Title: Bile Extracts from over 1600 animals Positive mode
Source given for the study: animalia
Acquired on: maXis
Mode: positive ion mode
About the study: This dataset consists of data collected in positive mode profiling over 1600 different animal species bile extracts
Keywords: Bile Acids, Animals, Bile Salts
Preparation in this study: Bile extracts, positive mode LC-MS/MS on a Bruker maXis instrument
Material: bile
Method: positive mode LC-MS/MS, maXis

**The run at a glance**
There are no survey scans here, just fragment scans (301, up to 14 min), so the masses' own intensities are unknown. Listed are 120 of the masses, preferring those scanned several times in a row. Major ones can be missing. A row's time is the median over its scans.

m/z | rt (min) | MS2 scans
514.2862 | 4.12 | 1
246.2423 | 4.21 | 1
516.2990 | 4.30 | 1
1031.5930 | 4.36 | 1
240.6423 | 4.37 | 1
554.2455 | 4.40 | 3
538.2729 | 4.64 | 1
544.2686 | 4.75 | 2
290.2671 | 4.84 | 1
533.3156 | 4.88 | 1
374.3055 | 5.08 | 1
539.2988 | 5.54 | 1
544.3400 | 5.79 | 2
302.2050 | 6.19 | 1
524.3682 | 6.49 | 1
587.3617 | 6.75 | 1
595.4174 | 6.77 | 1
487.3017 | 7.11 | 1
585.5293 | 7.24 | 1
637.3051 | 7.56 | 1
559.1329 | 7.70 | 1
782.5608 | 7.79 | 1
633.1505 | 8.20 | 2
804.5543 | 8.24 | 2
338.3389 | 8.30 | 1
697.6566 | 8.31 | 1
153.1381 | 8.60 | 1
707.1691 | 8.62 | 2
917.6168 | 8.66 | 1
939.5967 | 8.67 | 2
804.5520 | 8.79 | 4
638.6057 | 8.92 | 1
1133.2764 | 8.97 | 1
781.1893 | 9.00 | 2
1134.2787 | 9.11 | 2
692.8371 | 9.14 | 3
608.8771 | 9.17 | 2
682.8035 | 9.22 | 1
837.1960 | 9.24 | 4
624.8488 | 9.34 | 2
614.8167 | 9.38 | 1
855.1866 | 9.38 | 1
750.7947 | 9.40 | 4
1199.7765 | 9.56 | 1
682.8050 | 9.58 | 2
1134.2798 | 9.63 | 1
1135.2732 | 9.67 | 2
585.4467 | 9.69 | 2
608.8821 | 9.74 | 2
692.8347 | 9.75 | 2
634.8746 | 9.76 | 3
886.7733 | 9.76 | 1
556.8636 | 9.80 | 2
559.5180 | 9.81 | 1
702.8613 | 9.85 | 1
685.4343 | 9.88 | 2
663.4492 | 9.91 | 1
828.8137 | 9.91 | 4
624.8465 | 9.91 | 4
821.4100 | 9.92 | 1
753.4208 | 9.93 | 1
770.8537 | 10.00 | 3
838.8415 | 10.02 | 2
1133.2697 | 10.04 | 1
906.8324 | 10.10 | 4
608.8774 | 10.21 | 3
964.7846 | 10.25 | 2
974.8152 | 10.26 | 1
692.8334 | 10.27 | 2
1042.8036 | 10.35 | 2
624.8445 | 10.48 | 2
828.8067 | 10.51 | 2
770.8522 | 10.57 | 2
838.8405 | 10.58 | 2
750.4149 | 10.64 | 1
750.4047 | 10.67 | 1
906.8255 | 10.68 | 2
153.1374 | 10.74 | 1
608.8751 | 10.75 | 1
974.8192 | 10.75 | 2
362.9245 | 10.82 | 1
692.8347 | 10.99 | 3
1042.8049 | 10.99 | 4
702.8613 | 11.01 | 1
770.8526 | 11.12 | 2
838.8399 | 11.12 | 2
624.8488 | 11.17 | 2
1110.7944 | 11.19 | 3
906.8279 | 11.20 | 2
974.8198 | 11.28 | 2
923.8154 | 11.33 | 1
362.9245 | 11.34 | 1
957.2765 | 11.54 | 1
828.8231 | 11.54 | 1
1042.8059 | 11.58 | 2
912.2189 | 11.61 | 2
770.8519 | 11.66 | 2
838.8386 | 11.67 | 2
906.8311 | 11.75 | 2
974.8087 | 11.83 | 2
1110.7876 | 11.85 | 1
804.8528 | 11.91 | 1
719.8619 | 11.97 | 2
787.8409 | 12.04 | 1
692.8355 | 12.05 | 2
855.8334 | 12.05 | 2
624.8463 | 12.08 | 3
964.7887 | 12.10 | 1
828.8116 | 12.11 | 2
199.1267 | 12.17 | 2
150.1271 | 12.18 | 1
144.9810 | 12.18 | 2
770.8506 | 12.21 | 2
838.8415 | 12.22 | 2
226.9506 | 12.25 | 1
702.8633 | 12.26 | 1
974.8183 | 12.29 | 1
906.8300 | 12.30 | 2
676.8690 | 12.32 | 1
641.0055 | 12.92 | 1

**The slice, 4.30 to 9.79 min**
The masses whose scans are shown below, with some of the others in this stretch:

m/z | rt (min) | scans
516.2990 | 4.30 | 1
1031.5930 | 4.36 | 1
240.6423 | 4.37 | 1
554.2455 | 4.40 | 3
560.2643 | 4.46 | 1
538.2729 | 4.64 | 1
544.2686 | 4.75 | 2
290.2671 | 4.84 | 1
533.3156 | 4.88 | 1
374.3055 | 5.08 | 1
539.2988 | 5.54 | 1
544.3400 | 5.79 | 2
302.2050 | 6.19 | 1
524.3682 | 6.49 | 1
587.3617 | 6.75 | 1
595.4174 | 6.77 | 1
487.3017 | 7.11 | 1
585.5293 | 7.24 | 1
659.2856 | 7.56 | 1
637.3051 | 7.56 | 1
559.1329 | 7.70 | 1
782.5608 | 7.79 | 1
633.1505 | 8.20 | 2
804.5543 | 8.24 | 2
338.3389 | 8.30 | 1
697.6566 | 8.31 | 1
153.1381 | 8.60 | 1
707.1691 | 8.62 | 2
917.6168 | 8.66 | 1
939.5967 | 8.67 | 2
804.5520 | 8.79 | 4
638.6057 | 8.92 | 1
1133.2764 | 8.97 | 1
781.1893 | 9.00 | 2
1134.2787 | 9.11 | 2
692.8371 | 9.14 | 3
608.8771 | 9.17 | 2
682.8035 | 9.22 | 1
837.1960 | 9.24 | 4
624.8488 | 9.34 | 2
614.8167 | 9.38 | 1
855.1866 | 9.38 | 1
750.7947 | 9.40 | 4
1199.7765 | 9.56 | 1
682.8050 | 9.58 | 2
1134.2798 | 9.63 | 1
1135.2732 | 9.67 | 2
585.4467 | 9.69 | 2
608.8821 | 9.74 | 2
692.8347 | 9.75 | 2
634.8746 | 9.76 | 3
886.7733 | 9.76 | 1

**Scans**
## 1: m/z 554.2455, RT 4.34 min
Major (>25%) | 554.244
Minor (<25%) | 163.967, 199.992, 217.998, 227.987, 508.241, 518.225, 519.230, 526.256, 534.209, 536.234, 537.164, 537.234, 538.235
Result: Tentative composition C29H36N3O8+. This scan alone may not settle the call.
Peak formulas, by exact mass:
554.244 precursor
536.234 C29H34N3O7+
526.256 C28H36N3O7+
518.225 C29H32N3O6+
508.241 C28H34N3O6+

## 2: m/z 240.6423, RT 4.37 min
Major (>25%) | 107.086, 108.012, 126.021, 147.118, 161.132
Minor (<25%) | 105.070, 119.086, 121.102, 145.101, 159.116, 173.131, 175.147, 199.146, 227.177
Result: No confident formula. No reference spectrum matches.

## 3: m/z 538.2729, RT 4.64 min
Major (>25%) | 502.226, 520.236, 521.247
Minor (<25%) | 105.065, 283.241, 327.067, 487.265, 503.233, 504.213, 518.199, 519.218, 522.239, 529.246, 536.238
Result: Neutral losses: NH3 to 521.247, H2O + NH3 to 503.233. Candidate ion formulas, none certain: C30H40N3O4S+ 0.15; C24H41N3NaO9+ 0.08. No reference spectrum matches.

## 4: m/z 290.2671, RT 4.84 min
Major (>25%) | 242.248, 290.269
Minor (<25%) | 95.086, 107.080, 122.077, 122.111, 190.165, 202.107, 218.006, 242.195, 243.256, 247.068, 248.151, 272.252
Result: Tentative composition C16H36NO3+. This scan alone may not settle the call.
Peak formulas, by exact mass:
290.269 precursor
242.248 C15H32NO+

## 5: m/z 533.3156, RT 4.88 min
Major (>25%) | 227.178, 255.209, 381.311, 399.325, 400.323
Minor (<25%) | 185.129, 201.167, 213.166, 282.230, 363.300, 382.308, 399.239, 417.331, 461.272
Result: Tentatively CC(CCCC(C)(O)COS(=O)(=O)O)C1CCC2C3C(O)CC4CC(O)CCC4(C)C3CC(O)C12C or a related isomer (C27H48O8S, [M+H]+). Class: Steroids and steroid derivatives.
Peak formulas, by exact mass:
461.272 C27H41O4S+
399.325 C24H47O2S+
255.209 C19H27+
227.178 C17H23+
213.166 C13H25S+
201.167 C12H25S+

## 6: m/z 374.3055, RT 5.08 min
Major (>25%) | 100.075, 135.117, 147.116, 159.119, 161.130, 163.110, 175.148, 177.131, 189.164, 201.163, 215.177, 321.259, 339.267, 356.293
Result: Tentative composition C24H40NO2+.
Structure candidates, most likely first:
CC(CCC(N)=O)C1CCC2C3CC=C4CC(O)CCC4(C)C3CCC12C as [M+H]+, p=0.18
CC(CCC(N)=O)C1CCC2C3C(O)CC4CC(O)CCC4(C)C3CCC12C as [M+H-H2O]+, p=0.05
CC(CCC(N)=O)C1CCC2C3CC(O)C4CC(O)CCC4(C)C3CCC12C as [M+H-H2O]+ (in silico), p=0.04
other, p=0.73
Peak formulas, by exact mass:
356.293 C24H38NO+
339.267 C24H35O+
321.259 C24H33+
215.177 C16H23+
201.163 C15H21+
189.164 C14H21+
175.148 C13H19+
163.110 C11H15O+
147.116 C11H15+
135.117 C10H15+
100.075 C5H10NO+

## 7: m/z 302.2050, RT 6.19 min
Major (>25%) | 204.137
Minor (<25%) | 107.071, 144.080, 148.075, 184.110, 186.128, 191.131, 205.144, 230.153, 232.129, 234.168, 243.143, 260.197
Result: Candidate ion formulas, none certain: C14H28N3O4+ 0.18. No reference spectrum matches.

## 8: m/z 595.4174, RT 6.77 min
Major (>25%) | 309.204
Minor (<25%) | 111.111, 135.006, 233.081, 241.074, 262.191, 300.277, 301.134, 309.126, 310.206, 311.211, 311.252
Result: Tentative composition C32H60NaO8+.

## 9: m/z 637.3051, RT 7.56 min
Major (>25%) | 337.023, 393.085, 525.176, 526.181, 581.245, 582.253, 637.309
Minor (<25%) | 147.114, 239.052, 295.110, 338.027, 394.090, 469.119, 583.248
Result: Tentative composition C33H51O8P2+.
Structure candidates for C33H50O8P2 [M+H]+, most likely first:
CC(C)(C)c1ccc(OP2(=O)OCC3(CO2)COP(=O)(Oc2ccc(C(C)(C)C)cc2C(C)(C)C)OC3)c(C(C)(C)C)c1, p=0.47
other, p=0.53
Peak formulas, by exact mass:
637.309 precursor
581.245 C29H43O8P2+
525.176 C25H35O8P2+
469.119 C21H27O8P2+
393.085 C15H23O8P2+

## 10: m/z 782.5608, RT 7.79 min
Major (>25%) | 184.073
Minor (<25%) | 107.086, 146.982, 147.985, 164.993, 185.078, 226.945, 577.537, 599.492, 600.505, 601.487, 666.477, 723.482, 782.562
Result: The ion is C42H82NNaO8P+. Class: Glycerophospholipids. This scan alone may not settle the call.
Peak formulas, by exact mass:
782.562 precursor
666.477 C36H70NNaO6P+
577.537 C41H69O+
146.982 C2H5NaO4P+
107.086 C8H11+

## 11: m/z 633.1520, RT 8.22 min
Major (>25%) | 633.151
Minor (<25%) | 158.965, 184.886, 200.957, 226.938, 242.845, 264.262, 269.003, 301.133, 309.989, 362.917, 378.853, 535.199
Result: Reads as siloxane background ion. This scan alone may not settle the call.

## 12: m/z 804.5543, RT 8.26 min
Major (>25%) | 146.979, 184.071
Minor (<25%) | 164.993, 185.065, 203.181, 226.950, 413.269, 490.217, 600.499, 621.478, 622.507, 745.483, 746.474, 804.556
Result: Probably PC 38:7, C46H78NO8P, as [M+H]+.
Peak formulas, by exact mass:
804.556 precursor
746.474 C42H69NO8P+
745.483 C43H70O8P+
600.499 C38H66NO4+
203.181 C15H23+
184.071 C5H15NO4P+

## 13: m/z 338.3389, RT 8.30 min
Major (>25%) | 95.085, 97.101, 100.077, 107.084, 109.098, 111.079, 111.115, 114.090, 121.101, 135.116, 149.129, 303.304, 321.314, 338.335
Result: Neutral losses: NH3 to 321.314, H2O + NH3 to 303.304. Small ions: 111.115 C8H15+, 100.077 C5H10NO+, 97.101 C7H13+, 95.085 C7H11+. No confident formula. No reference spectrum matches.

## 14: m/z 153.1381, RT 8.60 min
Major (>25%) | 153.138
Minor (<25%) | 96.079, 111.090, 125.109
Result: The ion is C9H17N2+. This scan alone may not settle the call.

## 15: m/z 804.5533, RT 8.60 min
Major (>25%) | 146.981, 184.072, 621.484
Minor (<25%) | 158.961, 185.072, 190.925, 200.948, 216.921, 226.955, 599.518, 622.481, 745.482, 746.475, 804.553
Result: Probably PC 38:7, C46H78NO8P, as [M+H]+.
Peak formulas, by exact mass:
804.553 precursor
746.475 C42H69NO8P+
745.482 C43H70O8P+
184.072 C5H15NO4P+

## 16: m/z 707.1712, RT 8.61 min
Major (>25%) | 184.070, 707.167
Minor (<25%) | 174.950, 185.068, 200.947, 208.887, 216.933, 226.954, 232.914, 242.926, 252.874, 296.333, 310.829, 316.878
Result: Reads as siloxane background ion. This scan alone may not settle the call.

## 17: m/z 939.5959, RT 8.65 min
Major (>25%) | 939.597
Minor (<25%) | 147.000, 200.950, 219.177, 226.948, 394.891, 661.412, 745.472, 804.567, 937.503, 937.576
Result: Tentative composition C51H88O13P+. This scan alone may not settle the call.

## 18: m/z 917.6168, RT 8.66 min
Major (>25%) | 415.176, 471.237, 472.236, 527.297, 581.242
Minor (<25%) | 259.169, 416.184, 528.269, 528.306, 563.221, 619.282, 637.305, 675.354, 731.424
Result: [M+H]+ of C56H84O10; best candidate, uncertain: CC(C)(C)c1cc(CCC(=O)OCC(CO)(COC(=O)CCc2cc(C(C)(C)C)c(O)c(C(C)(C)C)c2)COC(=O)CCc2cc(C(C)(C)C)c(O)c(C(C)(C)C)c2)cc(C(C)(C)C)c1O. This scan alone may not settle the call.
Structure candidates for C56H84O10 [M+H]+, most likely first:
CC(C)(C)c1cc(CCC(=O)OCC(CO)(COC(=O)CCc2cc(C(C)(C)C)c(O)c(C(C)(C)C)c2)COC(=O)CCc2cc(C(C)(C)C)c(O)c(C(C)(C)C)c2)cc(C(C)(C)C)c1O, p=0.68
other, p=0.32
Peak formulas, by exact mass:
675.354 C40H51O9+
637.305 C36H45O10+
581.242 C32H37O10+
527.297 C31H43O7+
471.237 C27H35O7+
415.176 C23H27O7+
259.169 C17H23O2+

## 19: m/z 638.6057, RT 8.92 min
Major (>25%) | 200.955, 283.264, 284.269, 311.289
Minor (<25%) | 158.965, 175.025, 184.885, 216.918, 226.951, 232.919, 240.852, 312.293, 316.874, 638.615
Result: Tentative composition C40H80NO4+. This scan alone may not settle the call.

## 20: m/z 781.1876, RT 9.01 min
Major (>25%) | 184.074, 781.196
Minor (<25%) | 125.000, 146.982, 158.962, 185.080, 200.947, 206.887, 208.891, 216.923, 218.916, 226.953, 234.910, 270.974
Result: Reads as siloxane background ion. This scan alone may not settle the call.

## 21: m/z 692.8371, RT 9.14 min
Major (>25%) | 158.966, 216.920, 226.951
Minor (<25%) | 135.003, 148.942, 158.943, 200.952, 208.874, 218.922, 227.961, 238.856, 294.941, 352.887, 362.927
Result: Reads as inorganic or metal-containing ion.

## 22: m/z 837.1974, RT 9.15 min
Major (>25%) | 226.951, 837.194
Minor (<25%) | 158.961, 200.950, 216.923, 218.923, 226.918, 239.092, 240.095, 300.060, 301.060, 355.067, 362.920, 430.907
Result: Tentative composition C42H38NaO17+. This ion alone may not settle the call.

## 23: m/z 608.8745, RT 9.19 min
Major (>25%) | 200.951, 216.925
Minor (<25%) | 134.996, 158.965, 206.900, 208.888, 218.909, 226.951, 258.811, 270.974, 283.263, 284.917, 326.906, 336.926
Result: Reads as inorganic or metal-containing ion.

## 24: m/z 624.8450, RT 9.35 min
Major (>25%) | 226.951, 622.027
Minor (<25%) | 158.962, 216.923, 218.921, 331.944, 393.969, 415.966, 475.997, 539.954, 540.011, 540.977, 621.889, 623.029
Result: Reads as inorganic or metal-containing ion. This scan alone may not settle the call.

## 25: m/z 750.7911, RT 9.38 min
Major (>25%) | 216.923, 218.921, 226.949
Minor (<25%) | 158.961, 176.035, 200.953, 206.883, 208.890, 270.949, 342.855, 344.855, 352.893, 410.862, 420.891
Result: Reads as salt cluster ion (C9H9O18Cl2Na12+).

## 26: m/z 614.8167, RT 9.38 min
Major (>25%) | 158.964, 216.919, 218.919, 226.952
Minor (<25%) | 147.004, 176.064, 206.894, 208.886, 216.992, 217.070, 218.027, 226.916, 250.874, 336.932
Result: Reads as inorganic or metal-containing ion.

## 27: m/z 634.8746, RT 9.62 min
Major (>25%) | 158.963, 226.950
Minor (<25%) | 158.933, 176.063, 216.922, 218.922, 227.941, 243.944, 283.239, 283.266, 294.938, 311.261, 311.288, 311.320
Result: Reads as salt cluster ion.

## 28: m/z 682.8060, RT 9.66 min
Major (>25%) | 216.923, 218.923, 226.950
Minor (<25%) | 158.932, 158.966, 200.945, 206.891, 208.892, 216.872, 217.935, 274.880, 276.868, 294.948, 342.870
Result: Reads as inorganic or metal-containing ion.

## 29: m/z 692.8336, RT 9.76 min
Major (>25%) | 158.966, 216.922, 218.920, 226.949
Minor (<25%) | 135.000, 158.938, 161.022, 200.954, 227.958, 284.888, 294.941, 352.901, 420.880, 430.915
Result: Reads as inorganic or metal-containing ion.

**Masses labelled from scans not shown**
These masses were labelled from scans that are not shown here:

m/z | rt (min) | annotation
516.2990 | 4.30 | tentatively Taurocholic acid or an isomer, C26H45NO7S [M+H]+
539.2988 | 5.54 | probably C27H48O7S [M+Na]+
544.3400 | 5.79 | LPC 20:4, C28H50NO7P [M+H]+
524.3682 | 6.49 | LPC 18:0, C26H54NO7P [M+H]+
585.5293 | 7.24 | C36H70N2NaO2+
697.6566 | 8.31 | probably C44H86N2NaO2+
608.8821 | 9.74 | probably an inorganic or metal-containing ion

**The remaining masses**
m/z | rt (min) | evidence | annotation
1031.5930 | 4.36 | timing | probably [2M+H]+ of the molecule that gives 516.2990 (tentatively Taurocholic acid or an isomer)
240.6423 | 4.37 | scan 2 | unknown
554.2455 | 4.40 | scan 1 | tentatively C29H36N3O8+
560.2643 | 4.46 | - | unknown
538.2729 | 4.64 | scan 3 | unknown
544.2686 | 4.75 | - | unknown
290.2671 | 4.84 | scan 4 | tentatively C16H36NO3+
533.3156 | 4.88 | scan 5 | tentatively CC(CCCC(C)(O)COS(=O)(=O)O)C1CCC2C3C(O)CC4CC(O)CCC4(C)C3CC(O)C12C or an isomer, C27H48O8S [M+H]+
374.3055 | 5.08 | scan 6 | tentatively C24H40NO2+
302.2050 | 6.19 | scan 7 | unknown
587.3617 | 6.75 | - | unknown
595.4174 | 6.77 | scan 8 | tentatively C32H60NaO8+
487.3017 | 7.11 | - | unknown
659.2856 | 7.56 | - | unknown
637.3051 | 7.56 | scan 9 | tentatively C33H51O8P2+
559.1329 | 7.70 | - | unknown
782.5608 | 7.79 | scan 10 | probably C42H82NNaO8P+
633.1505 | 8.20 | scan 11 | probably a siloxane background ion
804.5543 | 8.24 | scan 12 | likely PC 38:7, C46H78NO8P [M+H]+
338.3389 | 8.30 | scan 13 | unknown
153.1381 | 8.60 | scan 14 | probably C9H17N2+
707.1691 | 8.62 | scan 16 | probably a siloxane background ion
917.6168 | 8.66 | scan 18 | tentatively CC(C)(C)c1cc(CCC(=O)OCC(CO)(COC(=O)CCc2cc(C(C)(C)C)c(O)c(C(C)(C)C)c2)COC(=O)CCc2cc(C(C)(C)C)c(O)c(C(C)(C)C)c2)cc(C(C)(C)C)c1O, C56H84O10 [M+H]+, usually a lab contaminant
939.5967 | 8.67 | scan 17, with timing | tentatively C51H88O13P+, though it may just be [M+Na]+ of the molecule that gives 917.6168 (C56H84O10), usually a lab contaminant
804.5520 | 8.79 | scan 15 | likely PC 38:7, C46H78NO8P [M+H]+
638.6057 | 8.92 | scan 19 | tentatively C40H80NO4+
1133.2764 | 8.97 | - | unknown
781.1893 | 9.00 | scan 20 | probably a siloxane background ion
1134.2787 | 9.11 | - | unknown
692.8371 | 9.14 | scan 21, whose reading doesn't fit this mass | unknown
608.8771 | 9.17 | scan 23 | probably an inorganic or metal-containing ion
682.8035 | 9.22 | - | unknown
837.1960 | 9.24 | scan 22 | tentatively C42H38NaO17+
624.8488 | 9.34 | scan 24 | probably an inorganic or metal-containing ion
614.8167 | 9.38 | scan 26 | probably an inorganic or metal-containing ion
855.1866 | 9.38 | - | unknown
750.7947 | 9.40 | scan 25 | probably a salt cluster ion
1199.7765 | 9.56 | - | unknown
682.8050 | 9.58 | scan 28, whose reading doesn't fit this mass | unknown
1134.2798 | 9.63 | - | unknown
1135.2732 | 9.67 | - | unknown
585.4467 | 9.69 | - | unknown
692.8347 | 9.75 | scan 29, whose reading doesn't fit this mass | unknown
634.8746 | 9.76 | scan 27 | probably a salt cluster ion
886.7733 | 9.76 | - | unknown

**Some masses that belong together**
- At 4.30 min, 2 masses probably come from one molecule, tentatively Taurocholic acid or an isomer (C26H45NO7S): 516.2990 [M+H]+ and 1031.5930 [2M+H]+.